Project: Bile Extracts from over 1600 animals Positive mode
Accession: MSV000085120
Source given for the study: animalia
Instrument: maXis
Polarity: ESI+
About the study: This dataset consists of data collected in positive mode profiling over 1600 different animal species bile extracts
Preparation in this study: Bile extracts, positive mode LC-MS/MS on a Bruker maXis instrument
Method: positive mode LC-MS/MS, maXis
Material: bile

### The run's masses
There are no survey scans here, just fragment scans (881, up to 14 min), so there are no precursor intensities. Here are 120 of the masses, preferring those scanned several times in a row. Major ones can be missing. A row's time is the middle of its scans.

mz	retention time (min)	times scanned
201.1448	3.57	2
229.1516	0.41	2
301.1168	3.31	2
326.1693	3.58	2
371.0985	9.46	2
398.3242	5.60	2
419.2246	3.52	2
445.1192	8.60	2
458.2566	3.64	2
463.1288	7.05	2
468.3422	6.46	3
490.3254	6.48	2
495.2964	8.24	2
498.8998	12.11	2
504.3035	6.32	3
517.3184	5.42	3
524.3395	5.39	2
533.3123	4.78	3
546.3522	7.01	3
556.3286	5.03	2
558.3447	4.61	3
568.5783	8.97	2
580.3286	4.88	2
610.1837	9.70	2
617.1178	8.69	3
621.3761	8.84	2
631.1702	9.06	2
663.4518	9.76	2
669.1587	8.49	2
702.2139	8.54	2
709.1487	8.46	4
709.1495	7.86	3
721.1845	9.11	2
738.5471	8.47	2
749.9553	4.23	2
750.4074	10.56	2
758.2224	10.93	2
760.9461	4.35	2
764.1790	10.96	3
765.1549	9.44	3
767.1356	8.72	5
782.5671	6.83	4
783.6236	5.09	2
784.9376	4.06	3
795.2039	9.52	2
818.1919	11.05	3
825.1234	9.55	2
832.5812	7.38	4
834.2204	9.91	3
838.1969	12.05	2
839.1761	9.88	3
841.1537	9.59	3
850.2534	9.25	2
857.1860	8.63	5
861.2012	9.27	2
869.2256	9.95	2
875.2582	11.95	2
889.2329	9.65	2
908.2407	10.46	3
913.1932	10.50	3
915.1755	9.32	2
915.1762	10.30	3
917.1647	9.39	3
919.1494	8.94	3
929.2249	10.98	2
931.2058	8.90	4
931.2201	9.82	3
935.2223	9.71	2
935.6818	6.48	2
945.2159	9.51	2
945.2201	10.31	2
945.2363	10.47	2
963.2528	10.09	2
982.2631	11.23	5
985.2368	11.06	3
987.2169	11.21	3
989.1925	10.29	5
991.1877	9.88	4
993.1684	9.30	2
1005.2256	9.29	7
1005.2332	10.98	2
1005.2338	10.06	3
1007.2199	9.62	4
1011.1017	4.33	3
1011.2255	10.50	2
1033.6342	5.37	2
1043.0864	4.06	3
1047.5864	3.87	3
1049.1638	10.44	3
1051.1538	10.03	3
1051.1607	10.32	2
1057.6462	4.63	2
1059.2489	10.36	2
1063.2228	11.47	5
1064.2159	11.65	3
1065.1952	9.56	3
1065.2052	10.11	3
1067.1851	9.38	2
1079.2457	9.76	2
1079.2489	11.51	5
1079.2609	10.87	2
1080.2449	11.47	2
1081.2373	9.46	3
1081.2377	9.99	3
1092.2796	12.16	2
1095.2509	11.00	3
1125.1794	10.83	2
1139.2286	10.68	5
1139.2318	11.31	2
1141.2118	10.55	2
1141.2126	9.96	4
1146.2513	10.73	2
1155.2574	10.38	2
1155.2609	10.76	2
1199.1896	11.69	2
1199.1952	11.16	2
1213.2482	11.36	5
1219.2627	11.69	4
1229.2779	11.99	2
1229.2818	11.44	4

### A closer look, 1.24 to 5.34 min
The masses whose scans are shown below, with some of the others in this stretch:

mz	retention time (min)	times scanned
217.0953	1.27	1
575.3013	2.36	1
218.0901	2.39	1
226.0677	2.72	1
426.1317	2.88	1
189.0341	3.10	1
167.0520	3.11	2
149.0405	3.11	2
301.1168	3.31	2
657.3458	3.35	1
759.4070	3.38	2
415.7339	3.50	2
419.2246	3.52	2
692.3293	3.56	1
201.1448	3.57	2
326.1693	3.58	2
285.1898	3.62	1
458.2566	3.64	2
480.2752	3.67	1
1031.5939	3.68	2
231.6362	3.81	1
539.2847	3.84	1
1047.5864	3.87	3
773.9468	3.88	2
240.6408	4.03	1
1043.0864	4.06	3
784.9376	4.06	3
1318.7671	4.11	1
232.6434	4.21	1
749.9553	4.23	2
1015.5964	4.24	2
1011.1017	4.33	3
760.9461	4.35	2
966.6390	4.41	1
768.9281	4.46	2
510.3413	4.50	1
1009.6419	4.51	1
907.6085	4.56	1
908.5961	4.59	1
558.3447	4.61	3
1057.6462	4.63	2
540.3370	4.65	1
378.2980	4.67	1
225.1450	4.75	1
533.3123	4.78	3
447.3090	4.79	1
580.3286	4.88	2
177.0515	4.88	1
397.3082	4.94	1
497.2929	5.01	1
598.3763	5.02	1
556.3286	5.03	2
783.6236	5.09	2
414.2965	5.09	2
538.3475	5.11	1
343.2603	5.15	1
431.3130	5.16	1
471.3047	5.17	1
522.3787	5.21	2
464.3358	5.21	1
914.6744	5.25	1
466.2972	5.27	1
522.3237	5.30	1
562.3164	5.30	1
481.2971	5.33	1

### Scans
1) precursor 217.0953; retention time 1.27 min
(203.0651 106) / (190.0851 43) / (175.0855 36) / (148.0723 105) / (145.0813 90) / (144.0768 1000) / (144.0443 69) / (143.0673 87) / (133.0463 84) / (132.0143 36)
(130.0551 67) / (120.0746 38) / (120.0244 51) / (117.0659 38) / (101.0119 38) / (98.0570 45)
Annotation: C12H13N2O2+; most likely C12H12N2O2 as [M+H]+. No structure assigned. Much of the strong signal is not assigned to this ion.

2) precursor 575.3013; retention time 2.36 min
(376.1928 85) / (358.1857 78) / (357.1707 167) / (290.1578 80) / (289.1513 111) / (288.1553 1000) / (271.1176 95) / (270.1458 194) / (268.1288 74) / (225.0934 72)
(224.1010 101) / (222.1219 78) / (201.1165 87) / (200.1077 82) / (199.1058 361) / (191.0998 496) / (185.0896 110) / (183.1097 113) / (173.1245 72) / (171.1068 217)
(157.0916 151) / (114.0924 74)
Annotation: The ion at 288.1553 would be the monomer if this is a proton-bound dimer. By mass alone: 114.0924 C6H12NO+. Formula: undetermined. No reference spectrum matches.

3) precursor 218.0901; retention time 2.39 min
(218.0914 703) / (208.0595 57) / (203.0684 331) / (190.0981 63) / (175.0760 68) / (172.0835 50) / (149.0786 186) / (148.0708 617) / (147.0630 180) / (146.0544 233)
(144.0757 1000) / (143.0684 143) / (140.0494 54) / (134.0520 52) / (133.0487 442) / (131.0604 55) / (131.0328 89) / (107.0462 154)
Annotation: Tentative composition C11H12N3O2+. A better scan would help confirm this.

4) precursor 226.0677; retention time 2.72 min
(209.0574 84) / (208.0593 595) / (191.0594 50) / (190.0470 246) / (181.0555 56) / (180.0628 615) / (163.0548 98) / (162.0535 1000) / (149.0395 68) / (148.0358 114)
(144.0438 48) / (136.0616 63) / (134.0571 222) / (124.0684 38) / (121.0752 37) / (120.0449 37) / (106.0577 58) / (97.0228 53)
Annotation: Neutral losses: 2 H2O to 190.0470, CH2O2 to 180.0628. Formula: undetermined. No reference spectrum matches.

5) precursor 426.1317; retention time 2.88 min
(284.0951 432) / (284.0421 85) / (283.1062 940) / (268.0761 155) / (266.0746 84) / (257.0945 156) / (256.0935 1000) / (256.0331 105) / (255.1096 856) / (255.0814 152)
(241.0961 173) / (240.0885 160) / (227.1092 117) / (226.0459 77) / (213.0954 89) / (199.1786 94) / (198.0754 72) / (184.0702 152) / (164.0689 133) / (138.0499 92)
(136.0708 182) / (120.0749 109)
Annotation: Tentative formulas, best first: C18H24N3O7S+ 0.25. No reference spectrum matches.

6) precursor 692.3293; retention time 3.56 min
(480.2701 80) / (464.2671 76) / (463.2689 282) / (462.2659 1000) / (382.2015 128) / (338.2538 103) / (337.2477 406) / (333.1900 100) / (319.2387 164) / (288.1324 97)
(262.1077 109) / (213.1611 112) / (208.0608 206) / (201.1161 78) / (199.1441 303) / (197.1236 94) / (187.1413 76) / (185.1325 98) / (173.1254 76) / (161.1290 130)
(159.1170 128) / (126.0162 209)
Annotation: C32H54NO13S+; most likely C32H53NO13S as [M+H]+. No structure assigned. Estimated probability 0.79. Likely class: Steroids and steroid derivatives.
Peaks:
262.1077 C14H16NO4+
208.0608 C10H10NO4+
185.1325 C14H17+
159.1170 C12H15+

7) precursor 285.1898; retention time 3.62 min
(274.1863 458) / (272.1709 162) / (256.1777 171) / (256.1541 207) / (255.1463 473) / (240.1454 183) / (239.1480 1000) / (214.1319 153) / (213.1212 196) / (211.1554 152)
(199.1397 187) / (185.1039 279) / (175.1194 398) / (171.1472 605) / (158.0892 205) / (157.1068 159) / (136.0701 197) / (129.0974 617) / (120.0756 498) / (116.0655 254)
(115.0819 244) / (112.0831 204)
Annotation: Neutral losses: C2H6O to 239.1480. Formula: undetermined. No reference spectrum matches.

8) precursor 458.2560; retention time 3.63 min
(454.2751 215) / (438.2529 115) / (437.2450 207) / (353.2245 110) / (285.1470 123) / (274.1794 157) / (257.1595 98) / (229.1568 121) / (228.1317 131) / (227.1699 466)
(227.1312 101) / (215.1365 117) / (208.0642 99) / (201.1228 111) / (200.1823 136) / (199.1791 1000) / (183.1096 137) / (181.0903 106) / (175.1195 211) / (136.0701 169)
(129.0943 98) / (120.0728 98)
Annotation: Neutral losses: HF to 438.2529. Formula: undetermined. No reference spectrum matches.

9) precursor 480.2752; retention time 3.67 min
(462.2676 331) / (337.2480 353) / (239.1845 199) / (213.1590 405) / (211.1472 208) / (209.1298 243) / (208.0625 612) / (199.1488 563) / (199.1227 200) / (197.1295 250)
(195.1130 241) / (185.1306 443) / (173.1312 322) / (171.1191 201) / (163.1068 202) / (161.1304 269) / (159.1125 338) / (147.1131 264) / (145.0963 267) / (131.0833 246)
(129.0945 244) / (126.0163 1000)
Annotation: The ion is C26H42NO5S+. Much of the strong signal is not assigned to this ion.

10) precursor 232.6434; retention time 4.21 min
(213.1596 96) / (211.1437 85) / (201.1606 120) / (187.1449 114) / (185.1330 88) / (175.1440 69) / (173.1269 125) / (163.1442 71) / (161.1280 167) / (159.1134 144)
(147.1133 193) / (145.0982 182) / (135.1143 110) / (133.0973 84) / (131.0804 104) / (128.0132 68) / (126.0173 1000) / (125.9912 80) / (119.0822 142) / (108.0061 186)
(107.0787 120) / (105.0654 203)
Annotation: Formula: undetermined. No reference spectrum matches.

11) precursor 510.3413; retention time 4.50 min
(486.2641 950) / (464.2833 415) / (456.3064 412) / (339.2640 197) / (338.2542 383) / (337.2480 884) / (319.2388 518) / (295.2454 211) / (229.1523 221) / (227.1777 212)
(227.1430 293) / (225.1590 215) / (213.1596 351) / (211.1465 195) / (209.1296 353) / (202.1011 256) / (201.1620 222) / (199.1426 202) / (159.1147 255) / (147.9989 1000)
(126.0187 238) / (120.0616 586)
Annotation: The ion is C28H48NO7+. A better scan would help confirm this. Much of the strong signal is not assigned to this ion.

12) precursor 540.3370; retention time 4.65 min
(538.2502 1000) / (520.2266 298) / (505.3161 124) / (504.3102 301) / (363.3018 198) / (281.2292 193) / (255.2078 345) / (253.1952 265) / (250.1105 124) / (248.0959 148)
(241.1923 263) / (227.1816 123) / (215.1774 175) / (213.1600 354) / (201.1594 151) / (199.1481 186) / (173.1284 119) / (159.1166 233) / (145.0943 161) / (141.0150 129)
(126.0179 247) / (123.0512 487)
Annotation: The ion is C29H50NO6S+. A better scan would help confirm this.

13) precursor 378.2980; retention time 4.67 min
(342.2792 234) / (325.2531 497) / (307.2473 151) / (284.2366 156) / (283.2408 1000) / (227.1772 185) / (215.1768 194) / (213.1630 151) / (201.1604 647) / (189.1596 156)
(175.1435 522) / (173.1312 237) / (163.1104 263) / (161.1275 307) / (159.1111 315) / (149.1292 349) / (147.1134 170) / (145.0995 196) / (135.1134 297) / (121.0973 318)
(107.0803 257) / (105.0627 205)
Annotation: The ion is C23H40NO3+. A better scan would help confirm this. Much of the strong signal is not assigned to this ion.

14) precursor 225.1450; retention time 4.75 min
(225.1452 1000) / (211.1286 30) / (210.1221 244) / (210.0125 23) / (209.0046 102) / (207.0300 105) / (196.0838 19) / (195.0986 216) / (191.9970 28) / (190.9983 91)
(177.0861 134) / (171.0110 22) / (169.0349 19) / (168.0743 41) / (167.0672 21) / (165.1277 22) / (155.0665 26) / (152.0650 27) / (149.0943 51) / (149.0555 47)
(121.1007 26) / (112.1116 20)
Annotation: Formula: undetermined. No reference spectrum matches.

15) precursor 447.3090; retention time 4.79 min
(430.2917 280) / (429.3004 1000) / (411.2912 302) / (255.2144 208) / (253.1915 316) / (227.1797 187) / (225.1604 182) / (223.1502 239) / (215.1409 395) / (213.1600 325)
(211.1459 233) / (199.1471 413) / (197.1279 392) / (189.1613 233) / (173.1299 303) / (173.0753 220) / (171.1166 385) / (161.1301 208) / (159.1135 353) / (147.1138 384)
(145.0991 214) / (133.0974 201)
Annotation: The ion is C27H43O5+. Much of the strong signal is not assigned to this ion.

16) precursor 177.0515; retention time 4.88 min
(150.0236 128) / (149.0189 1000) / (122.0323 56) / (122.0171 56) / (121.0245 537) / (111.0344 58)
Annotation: Tentative composition C8H10NaO3+. A better scan would help confirm this. Much of the strong signal is not assigned to this ion.

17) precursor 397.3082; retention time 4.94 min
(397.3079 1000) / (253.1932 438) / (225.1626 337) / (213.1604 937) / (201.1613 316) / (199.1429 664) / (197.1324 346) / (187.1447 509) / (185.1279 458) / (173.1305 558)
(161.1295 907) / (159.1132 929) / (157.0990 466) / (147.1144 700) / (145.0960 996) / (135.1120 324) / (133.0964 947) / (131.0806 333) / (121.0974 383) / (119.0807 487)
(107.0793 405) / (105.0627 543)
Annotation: Tentative composition C27H41O2+. A better scan would help confirm this. Much of the strong signal is not assigned to this ion.

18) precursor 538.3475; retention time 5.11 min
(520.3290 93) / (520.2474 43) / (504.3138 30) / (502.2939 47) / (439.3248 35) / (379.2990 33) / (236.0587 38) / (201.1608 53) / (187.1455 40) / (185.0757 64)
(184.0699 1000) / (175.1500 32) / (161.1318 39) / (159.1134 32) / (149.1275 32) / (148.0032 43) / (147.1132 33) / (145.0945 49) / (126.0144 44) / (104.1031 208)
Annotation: The ion is C26H53NO8P+.

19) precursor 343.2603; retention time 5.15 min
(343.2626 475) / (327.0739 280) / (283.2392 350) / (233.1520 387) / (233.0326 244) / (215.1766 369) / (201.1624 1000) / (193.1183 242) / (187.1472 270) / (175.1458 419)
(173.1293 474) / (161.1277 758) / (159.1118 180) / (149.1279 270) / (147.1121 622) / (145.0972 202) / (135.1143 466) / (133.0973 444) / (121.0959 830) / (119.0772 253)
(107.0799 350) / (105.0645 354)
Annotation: Tentative composition C23H35O2+. Much of the strong signal is not assigned to this ion.

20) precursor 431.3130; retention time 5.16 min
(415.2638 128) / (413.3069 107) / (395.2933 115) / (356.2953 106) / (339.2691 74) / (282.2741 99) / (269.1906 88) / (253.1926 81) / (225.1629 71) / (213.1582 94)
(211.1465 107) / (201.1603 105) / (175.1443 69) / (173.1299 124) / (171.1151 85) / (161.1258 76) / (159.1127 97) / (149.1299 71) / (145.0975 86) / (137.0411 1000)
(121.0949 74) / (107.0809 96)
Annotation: Tentative composition C27H43O4+. Much of the strong signal is not assigned to this ion.

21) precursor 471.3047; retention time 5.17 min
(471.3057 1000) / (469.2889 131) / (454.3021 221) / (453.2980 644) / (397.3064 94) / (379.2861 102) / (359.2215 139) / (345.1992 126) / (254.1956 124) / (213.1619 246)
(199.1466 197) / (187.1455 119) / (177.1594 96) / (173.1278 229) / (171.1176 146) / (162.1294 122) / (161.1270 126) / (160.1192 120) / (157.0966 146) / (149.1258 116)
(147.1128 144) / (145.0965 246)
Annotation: Tentative composition C27H44NaO5+. This ion alone may not settle the call.

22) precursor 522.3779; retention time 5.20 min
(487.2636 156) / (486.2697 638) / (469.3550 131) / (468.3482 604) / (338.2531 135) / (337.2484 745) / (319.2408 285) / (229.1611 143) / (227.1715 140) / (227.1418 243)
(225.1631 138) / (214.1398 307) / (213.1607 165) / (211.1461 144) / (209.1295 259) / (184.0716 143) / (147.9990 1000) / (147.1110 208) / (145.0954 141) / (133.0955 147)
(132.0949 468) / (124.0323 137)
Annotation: [M+H]+ of C30H51NO6; a weak lead is Leucocholic acid, CC(C)CC(NC(=O)CCC(C)C1CCC2C3C(O)CC4CC(O)CCC4(C)C3CC(O)C12C)C(=O)O or something close to it.

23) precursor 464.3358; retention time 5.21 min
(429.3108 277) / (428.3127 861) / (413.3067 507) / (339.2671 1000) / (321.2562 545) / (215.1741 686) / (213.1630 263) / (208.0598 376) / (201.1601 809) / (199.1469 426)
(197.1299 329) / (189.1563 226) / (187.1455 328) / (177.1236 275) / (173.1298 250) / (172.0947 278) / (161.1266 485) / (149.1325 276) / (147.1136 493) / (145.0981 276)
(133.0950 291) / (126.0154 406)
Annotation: Tentative composition C27H46NO5+. A better scan would help confirm this. Much of the strong signal is not assigned to this ion.

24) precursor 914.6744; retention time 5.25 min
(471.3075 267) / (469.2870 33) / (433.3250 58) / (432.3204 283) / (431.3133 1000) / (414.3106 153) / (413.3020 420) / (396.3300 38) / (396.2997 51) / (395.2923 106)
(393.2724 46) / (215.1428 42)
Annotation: Tentative composition C54H92NO10+. This ion alone may not settle the call. Estimated probability 0.64.
Peaks:
432.3204 C27H44O4+•
431.3133 C27H43O4+
414.3106 C27H42O3+•
413.3020 C27H41O3+
395.2923 C27H39O2+
215.1428 C15H19O+

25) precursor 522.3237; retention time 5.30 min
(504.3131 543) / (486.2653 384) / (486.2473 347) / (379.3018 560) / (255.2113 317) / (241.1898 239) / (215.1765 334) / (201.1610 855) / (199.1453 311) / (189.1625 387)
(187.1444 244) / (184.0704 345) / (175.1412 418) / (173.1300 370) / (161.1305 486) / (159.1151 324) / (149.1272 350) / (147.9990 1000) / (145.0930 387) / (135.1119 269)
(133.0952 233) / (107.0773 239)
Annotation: Neutral losses: H2O to 504.3131. By mass alone: 149.1272 C6H17N2O2+, 135.1119 C5H15N2O2+. Formula: undetermined. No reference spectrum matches.

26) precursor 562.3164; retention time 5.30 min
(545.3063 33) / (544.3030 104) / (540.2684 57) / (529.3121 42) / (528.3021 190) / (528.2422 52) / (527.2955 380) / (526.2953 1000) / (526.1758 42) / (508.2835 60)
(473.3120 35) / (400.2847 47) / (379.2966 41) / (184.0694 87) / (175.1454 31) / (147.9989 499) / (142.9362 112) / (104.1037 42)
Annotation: Tentative composition C29H49NNaO6S+. Estimated probability 0.61. Likely class: Steroids and steroid derivatives.
Peaks:
544.3030 C29H47NNaO5S+
Chance of each structure for C29H49NO6S [M+Na]+:
CC(=CCCC(C)C1CCC2C3C(O)CC4CC(O)CCC4(C)C3CCC12C)C(=O)NCCS(=O)(=O)O (in silico), p=7%
CCC1C(=O)C2C3CCC(C(C)CC(C)C(=O)NCCS(=O)(=O)O)C3(C)CCC2C2(C)CCC(O)CC12, p=5%
none of these, p=88%

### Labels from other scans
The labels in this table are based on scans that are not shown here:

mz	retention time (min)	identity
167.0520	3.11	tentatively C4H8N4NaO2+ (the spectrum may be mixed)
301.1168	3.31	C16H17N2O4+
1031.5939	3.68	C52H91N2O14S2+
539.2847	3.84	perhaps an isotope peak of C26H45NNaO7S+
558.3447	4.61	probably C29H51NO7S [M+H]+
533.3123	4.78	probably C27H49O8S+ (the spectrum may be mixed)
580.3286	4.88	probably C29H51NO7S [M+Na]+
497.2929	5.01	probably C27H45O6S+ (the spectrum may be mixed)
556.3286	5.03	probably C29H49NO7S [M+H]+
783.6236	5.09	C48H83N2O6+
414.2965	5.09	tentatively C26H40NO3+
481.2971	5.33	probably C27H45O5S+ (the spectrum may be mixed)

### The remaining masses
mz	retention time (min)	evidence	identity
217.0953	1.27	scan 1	probably C12H12N2O2 [M+H]+ (the spectrum may be mixed)
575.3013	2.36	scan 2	unknown
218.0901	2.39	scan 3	tentatively C11H12N3O2+
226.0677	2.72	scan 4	unknown
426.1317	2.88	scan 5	unknown
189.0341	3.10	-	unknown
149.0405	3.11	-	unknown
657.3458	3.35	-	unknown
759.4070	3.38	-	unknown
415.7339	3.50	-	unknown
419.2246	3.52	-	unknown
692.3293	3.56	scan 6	probably C32H53NO13S [M+H]+
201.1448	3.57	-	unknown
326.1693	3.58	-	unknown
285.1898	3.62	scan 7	unknown
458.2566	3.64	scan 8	unknown
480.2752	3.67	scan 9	probably C26H42NO5S+ (the spectrum may be mixed)
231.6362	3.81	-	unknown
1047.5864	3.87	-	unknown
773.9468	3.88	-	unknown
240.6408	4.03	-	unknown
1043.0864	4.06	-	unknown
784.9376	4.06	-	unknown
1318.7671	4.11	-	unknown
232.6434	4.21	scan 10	unknown
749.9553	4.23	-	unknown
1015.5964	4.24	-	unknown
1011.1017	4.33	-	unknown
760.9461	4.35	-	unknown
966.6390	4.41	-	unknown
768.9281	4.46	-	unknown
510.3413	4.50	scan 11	probably C28H48NO7+ (the spectrum may be mixed)
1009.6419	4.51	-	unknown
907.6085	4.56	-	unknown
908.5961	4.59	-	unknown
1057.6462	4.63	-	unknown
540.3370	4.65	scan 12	probably C29H50NO6S+
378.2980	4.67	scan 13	probably C23H40NO3+ (the spectrum may be mixed)
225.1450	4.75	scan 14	unknown
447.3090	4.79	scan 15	probably C27H43O5+ (the spectrum may be mixed)
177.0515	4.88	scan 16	tentatively C8H10NaO3+ (the spectrum may be mixed)
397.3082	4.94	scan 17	tentatively C27H41O2+ (the spectrum may be mixed)
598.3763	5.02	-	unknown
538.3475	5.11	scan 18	probably C26H53NO8P+
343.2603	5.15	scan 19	tentatively C23H35O2+ (the spectrum may be mixed)
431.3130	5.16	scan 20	tentatively C27H43O4+ (the spectrum may be mixed)
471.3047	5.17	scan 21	tentatively C27H44NaO5+
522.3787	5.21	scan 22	tentatively Leucocholic acid or an isomer, C30H51NO6 [M+H]+
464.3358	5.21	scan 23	tentatively C27H46NO5+ (the spectrum may be mixed)
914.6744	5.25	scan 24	tentatively C54H92NO10+
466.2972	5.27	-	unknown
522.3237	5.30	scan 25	unknown
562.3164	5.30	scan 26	tentatively C29H49NNaO6S+